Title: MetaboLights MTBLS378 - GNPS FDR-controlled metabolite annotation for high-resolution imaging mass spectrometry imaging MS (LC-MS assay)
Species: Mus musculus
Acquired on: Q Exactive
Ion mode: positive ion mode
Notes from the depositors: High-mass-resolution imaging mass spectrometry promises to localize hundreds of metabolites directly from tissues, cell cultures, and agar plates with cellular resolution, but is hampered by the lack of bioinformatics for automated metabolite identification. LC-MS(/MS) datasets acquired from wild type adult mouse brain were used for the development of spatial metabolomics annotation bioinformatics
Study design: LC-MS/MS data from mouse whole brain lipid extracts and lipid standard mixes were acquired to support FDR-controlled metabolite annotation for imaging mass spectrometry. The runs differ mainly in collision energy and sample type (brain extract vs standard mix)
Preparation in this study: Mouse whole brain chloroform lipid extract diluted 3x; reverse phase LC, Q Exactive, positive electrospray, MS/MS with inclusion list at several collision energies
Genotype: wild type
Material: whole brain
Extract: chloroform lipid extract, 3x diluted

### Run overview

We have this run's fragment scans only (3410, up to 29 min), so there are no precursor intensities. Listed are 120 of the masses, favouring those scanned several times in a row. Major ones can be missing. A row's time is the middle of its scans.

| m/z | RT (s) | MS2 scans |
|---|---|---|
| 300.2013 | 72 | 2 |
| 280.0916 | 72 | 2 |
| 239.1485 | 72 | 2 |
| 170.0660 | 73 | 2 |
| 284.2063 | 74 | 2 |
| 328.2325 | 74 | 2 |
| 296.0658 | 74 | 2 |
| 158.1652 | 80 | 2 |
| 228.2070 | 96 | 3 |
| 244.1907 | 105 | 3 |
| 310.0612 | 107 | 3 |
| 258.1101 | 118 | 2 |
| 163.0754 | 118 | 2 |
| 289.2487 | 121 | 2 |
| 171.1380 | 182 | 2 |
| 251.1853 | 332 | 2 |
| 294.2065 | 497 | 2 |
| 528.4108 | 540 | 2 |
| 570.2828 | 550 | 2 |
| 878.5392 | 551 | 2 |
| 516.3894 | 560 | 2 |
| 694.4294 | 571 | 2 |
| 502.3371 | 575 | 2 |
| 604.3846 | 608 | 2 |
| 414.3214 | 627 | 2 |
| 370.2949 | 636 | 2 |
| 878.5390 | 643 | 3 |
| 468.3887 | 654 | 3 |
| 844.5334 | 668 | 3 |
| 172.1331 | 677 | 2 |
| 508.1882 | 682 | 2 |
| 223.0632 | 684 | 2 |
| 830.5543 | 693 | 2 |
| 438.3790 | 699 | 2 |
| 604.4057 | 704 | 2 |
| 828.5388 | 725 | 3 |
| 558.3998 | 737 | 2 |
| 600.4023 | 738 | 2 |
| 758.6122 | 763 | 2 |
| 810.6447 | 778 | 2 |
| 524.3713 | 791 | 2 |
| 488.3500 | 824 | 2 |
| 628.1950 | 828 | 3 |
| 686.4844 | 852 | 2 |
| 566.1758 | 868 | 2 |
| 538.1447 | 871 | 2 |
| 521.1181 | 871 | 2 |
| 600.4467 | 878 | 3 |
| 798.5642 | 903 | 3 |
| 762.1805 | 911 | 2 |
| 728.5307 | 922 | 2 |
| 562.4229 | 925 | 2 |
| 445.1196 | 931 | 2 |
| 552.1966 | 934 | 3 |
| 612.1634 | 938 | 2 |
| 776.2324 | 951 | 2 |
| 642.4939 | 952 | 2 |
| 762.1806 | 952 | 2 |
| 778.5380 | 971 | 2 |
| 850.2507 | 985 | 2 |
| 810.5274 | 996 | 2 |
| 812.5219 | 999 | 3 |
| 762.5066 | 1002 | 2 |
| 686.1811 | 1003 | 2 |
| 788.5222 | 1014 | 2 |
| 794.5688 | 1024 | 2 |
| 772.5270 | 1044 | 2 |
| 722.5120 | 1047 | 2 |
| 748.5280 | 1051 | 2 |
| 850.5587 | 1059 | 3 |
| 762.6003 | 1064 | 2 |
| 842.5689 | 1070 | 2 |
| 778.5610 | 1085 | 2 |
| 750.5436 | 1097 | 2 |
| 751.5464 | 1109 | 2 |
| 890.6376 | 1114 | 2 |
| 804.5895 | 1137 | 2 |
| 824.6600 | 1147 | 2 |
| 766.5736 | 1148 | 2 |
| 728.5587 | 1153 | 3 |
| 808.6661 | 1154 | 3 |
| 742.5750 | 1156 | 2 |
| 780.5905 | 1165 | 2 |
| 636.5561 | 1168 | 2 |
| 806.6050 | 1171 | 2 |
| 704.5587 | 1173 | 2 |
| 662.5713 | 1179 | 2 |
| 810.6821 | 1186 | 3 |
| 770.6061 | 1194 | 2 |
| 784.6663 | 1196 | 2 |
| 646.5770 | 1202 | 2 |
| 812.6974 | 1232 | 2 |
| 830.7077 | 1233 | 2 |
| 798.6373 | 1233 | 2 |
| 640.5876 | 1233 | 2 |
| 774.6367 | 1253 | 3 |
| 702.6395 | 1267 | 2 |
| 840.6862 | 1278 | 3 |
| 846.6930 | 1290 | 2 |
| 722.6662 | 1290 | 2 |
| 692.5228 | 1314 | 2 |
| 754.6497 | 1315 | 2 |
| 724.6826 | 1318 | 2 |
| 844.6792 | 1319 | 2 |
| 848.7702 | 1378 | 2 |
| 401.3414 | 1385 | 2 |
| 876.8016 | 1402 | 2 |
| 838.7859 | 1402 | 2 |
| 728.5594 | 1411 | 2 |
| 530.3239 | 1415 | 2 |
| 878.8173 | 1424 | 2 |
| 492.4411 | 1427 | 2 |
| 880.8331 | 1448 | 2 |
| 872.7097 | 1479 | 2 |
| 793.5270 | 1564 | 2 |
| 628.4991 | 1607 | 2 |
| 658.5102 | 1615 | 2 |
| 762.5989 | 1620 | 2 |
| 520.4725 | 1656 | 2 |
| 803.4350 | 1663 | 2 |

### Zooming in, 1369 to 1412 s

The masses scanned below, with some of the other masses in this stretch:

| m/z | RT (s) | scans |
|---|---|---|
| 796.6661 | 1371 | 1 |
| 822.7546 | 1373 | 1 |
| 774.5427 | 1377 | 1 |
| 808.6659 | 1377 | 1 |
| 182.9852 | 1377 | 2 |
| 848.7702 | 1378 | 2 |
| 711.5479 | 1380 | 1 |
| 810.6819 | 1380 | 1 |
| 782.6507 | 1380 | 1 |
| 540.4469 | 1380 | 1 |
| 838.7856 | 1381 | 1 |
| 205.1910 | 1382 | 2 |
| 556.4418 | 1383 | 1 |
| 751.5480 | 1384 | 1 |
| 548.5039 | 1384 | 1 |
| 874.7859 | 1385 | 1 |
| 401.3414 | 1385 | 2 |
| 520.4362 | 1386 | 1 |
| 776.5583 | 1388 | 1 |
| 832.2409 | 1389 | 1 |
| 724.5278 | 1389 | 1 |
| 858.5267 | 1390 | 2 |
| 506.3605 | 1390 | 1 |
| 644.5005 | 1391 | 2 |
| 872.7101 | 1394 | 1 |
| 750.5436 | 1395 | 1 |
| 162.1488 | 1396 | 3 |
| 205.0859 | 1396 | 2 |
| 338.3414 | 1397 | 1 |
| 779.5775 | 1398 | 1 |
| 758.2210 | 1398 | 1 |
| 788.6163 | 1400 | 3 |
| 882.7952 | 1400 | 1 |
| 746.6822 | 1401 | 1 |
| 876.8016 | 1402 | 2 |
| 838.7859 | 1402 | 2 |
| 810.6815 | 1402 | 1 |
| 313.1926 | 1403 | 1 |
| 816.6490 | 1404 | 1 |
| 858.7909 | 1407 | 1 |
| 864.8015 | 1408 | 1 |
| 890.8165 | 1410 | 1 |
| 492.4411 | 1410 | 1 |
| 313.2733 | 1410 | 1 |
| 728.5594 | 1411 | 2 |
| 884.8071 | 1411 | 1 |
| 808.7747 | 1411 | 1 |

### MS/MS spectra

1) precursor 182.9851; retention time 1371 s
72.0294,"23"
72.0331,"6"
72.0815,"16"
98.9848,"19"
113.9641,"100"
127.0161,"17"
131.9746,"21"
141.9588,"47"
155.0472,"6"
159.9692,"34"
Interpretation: Probably not a sample metabolite as such: iron adduct ion, FeC5H7N2O2+. A better scan would help confirm this. Confidence 0.80.

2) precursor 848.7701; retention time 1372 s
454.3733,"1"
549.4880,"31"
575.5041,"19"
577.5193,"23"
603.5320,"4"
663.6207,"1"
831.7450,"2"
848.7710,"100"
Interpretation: Level 3: TG 50:2 | C53H98O6 | [M+NH4]+.
Peak assignments: 549.4880: C35H65O4+; 575.5041: C37H67O4+; 577.5193: C37H69O4+; 603.5320: C39H71O4+; 831.7450: C53H99O6+; 848.7710: precursor

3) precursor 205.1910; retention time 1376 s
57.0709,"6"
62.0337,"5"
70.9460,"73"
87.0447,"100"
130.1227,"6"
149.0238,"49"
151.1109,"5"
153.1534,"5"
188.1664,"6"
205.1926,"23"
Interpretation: Small ions: 57.0709 C4H9+. Formula: undetermined. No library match.

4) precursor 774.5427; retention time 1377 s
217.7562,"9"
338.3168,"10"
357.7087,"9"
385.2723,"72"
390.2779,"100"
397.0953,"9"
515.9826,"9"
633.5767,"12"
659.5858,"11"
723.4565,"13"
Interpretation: Ion formula probably C45H77NO7P+. Confidence 0.87.

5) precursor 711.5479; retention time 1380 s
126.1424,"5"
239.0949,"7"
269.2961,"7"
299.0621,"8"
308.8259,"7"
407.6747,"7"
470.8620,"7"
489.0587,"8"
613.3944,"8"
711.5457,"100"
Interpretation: Ion formula probably C47H76KO2+. This ion alone may not settle the call.

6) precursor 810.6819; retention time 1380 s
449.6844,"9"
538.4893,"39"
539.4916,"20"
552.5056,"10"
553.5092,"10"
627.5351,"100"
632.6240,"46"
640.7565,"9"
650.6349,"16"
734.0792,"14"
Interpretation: The ion is C48H92NO8+. A better scan would help confirm this. Some main peaks are unassigned, so the spectrum may be mixed.

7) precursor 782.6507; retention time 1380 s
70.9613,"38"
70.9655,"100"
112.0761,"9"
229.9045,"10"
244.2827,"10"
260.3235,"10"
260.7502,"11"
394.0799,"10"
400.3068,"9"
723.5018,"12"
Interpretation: The ion is C46H88NO8+. A better scan would help confirm this. Some main peaks are unassigned, so the spectrum may be mixed.

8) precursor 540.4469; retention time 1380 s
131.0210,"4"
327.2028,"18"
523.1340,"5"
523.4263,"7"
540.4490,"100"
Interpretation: The ion is C28H62NO8+. Confidence 0.96. Likely class: Organooxygen compounds. A better scan would help confirm this.
Peak assignments: 327.2028: C14H31O8+; 540.4490: precursor

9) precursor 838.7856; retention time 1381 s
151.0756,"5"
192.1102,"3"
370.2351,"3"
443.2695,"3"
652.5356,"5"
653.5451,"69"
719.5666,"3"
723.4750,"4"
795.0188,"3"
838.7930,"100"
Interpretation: Ion formula probably C52H104NO6+.

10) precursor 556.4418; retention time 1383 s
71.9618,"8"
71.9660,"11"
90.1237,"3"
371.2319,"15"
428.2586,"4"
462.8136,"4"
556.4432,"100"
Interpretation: Ion formula probably C28H62NO9+.

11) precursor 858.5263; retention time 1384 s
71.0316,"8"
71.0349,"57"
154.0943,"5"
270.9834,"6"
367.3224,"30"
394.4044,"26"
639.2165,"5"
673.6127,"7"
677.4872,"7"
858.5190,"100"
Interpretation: The ion is C46H78NNaO10P+. A better scan would help confirm this.

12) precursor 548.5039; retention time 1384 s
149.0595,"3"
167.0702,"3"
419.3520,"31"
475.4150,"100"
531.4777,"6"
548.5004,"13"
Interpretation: The ion is C35H66NO3+. Confidence 1.00. Likely class: Fatty Acyls.
Peak assignments: 419.3520: C27H47O3+; 475.4150: C31H55O3+; 531.4777: C35H63O3+; 548.5004: precursor

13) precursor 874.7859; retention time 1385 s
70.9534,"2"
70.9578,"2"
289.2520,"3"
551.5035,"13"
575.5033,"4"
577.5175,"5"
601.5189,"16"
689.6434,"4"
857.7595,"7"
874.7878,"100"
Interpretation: Level 3: TG 52:3 | C55H100O6 | [M+NH4]+.
Peak assignments: 289.2520: C20H33O+; 551.5035: C35H67O4+; 575.5033: C37H67O4+; 577.5175: C37H69O4+; 601.5189: C39H69O4+; 689.6434: C45H85O4+; 857.7595: C55H101O6+; 874.7878: precursor

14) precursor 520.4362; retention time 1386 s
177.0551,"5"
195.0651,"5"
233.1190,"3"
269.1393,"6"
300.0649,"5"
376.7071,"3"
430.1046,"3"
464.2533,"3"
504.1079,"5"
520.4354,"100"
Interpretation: The ion is C32H58NO4+. A better scan would help confirm this.

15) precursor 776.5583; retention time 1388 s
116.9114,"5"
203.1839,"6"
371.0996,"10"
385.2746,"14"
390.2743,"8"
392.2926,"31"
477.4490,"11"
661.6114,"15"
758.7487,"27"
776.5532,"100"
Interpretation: Ion formula probably C45H79NO7P+. Confidence 0.76. Likely class: Glycerophospholipids.
Peak assignments: 390.2743: C20H41NO4P+; 477.4490: C35H57+; 776.5532: precursor

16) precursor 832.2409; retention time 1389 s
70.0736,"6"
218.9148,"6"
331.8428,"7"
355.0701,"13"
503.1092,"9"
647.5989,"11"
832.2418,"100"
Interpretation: Likely siloxane background ion. A better scan would help confirm this. Confidence 0.93.

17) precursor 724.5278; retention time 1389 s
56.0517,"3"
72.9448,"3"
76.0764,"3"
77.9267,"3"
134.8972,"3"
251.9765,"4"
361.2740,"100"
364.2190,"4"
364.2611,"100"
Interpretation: Ion formula probably C41H75NO7P+. Confidence 0.84. Likely class: Glycerophospholipids.
Peak assignments: 361.2740: C23H37O3+

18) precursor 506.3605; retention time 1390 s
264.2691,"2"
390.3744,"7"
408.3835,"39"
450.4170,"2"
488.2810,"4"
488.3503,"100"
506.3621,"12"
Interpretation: C26H53NO6P+; most likely C26H52NO6P as [M+H]+. No structure assigned. Confidence 0.84. Likely class: Sphingolipids.
Peak assignments: 408.3835: C26H50NO2+; 488.3503: C26H51NO5P+; 506.3621: precursor

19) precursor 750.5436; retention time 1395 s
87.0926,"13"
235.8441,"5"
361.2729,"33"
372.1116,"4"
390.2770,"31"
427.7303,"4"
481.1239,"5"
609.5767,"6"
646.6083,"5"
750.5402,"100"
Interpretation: Ion formula probably C43H77NO7P+. Confidence 0.82. Likely class: Glycerophospholipids.
Peak assignments: 361.2729: C23H37O3+; 750.5402: precursor

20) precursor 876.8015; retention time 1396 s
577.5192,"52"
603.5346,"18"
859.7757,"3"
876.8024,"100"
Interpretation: triacylglycerol; TG 52:2; C55H102O6; [M+NH4]+.
Peak assignments: 577.5192: C37H69O4+; 603.5346: C39H71O4+; 859.7757: C55H103O6+; 876.8024: precursor

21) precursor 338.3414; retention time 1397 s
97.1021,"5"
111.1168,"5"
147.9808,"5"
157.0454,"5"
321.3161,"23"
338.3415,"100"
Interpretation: The ion is C22H44NO+. Confidence 1.00.
Peak assignments: 97.1021: C7H13+; 111.1168: C8H15+; 321.3161: C22H41O+; 338.3415: precursor

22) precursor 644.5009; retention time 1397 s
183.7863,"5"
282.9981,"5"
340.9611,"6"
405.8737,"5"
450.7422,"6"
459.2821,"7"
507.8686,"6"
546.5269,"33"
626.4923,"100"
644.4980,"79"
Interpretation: Probably CerP 36:2;O2, C36H70NO6P, as [M+H]+. A better scan would help confirm this. Confidence 0.76.
Peak assignments: 546.5269: C36H68NO2+; 626.4923: C36H69NO5P+; 644.4980: precursor

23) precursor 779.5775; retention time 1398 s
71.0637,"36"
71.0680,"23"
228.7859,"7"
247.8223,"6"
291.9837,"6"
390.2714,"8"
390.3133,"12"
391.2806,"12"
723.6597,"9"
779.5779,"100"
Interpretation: Ion formula probably C45H81NO7P+. What was isolated is the M+1 isotope of that ion.

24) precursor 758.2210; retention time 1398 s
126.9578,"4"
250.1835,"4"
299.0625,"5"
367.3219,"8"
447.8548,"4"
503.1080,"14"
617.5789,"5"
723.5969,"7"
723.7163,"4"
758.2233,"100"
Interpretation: Likely siloxane background ion. A better scan would help confirm this. Confidence 0.93.

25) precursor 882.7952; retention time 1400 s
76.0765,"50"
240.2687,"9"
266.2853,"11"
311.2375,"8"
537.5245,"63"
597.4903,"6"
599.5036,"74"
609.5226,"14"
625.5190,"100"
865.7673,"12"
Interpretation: The ion is C57H104NO5+. Confidence 0.97.
Peak assignments: 240.2687: C16H34N+; 266.2853: C18H36N+; 311.2375: C22H31O+; 537.5245: C35H69O3+; 597.4903: C39H65O4+; 599.5036: C39H67O4+; 609.5226: C41H69O3+; 625.5190: C41H69O4+; 865.7673: C57H101O5+

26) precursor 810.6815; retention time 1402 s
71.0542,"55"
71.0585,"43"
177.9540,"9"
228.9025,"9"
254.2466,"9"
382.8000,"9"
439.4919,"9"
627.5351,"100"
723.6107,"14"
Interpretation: Ion formula probably C48H92NO8+. Some main peaks are unassigned, so the spectrum may be mixed.

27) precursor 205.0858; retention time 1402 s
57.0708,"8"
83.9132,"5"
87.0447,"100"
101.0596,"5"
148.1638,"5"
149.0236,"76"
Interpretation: The ion is C12H13O3+. Confidence 1.00.
Peak assignments: 57.0708: C4H9+; 87.0447: C4H7O2+; 101.0596: C5H9O2+; 149.0236: C8H5O3+

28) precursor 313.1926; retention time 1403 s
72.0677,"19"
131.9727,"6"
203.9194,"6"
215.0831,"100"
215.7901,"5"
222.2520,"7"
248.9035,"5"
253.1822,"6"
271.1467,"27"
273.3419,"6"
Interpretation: Ion formula probably C19H25N2O2+. A better scan would help confirm this. Confidence 0.63.
Peak assignments: 215.0831: C12H11N2O2+; 271.1467: C16H19N2O2+

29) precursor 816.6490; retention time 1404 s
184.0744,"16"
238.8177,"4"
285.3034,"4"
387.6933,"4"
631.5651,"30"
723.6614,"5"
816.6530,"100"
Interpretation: Lipid: PC 38:1 (C46H90NO8P, [M+H]+).
Peak assignments: 631.5651: C41H75O4+; 816.6530: precursor

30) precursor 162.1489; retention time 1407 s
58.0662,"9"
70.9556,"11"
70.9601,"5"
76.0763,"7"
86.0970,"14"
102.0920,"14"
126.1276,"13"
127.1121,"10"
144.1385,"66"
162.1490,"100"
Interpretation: The ion is C8H20NO2+. Confidence 0.99.
Peak assignments: 58.0662: C3H8N+; 76.0763: C3H10NO+; 86.0970: C5H12N+; 102.0920: C5H12NO+; 126.1276: C8H16N+; 127.1121: C8H15O+; 144.1385: C8H18NO+; 162.1490: precursor

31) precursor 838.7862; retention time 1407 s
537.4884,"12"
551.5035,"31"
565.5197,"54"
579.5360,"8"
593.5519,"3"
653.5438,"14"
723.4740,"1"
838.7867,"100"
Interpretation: Lipid: TG 49:0 (C52H100O6, [M+NH4]+).
Peak assignments: 537.4884: C34H65O4+; 551.5035: C35H67O4+; 565.5197: C36H69O4+; 579.5360: C37H71O4+; 593.5519: C38H73O4+; 838.7867: precursor

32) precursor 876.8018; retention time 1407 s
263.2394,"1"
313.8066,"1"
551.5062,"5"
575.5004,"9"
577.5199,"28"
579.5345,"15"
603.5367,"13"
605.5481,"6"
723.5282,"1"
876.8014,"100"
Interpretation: [M+NH4]+ of TG 52:2, C55H102O6 (rule-based lipid annotation).
Peak assignments: 263.2394: C18H31O+; 551.5062: C35H67O4+; 575.5004: C37H67O4+; 577.5199: C37H69O4+; 579.5345: C37H71O4+; 603.5367: C39H71O4+; 605.5481: C39H73O4+; 876.8014: precursor

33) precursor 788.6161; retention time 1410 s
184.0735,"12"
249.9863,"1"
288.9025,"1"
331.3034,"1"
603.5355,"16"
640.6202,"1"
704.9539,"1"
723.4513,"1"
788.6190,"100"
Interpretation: phosphatidylcholine; PC 36:1; C44H86NO8P; [M+H]+. Only the total of carbons and double bonds is known.
Peak assignments: 184.0735: C5H15NO4P+; 603.5355: C39H71O4+; 788.6190: precursor

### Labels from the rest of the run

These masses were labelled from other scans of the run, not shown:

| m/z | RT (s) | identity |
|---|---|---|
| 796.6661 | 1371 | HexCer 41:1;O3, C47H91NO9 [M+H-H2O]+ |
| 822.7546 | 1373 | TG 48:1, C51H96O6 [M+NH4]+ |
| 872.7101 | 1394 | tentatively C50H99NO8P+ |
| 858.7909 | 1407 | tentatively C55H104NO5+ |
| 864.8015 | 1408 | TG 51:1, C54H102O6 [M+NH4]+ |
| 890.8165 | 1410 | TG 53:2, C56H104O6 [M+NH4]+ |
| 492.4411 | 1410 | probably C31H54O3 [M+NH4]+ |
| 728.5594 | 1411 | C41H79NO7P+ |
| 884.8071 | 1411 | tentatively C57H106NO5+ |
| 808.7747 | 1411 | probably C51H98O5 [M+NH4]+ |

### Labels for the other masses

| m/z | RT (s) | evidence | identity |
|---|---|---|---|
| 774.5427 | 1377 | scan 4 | tentatively C45H77NO7P+ |
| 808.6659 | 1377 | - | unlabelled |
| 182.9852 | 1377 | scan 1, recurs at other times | probably an iron adduct ion (perhaps background, or a peak's tail) |
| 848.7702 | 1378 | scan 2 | TG 50:2, C53H98O6 [M+NH4]+ |
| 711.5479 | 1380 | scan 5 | tentatively C47H76KO2+ |
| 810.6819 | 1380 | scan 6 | probably C48H92NO8+ (the spectrum may be mixed) |
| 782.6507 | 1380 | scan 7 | probably C46H88NO8+ (the spectrum may be mixed) |
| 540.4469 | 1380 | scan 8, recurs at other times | probably C28H62NO8+ (perhaps background, or a peak's tail) |
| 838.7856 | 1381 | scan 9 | tentatively C52H104NO6+ |
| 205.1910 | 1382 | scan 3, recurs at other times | unlabelled (perhaps background, or a peak's tail) |
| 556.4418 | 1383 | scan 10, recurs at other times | tentatively C28H62NO9+ (perhaps background, or a peak's tail) |
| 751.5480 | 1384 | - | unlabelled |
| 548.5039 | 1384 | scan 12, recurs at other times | C35H66NO3+ (perhaps background, or a peak's tail) |
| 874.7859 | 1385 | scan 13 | TG 52:3, C55H100O6 [M+NH4]+ |
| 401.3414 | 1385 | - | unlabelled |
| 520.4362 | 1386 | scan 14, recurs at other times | probably C32H58NO4+ (perhaps background, or a peak's tail) |
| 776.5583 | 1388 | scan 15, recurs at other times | tentatively C45H79NO7P+ (perhaps background, or a peak's tail) |
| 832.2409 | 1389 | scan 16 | probably a siloxane background ion |
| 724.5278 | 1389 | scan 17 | tentatively C41H75NO7P+ |
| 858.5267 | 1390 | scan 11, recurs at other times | probably C46H78NNaO10P+ (perhaps background, or a peak's tail) |
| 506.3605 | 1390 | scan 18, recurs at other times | probably C26H52NO6P [M+H]+ (perhaps background, or a peak's tail) |
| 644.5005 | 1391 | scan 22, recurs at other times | likely CerP 36:2;O2, C36H70NO6P [M+H]+ (perhaps background, or a peak's tail) |
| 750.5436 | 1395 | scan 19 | tentatively C43H77NO7P+ |
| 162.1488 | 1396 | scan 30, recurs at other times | C8H20NO2+ (perhaps background, or a peak's tail) |
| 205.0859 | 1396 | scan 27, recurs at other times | C12H13O3+ (perhaps background, or a peak's tail) |
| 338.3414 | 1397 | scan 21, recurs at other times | C22H44NO+ (perhaps background, or a peak's tail) |
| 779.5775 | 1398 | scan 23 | perhaps an isotope peak of C45H81NO7P+ |
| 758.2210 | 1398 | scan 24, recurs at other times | probably a siloxane background ion (perhaps background, or a peak's tail) |
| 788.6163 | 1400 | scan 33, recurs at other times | PC 36:1, C44H86NO8P [M+H]+ (perhaps background, or a peak's tail) |
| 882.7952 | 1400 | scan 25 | C57H104NO5+ |
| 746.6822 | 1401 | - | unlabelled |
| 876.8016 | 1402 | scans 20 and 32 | TG 52:2, C55H102O6 [M+NH4]+ |
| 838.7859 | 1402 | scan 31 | TG 49:0, C52H100O6 [M+NH4]+ |
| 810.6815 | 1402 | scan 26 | tentatively C48H92NO8+ (the spectrum may be mixed) |
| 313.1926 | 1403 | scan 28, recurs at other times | tentatively C19H25N2O2+ (perhaps background, or a peak's tail) |
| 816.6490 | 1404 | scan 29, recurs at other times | PC 38:1, C46H90NO8P [M+H]+ (perhaps background, or a peak's tail) |
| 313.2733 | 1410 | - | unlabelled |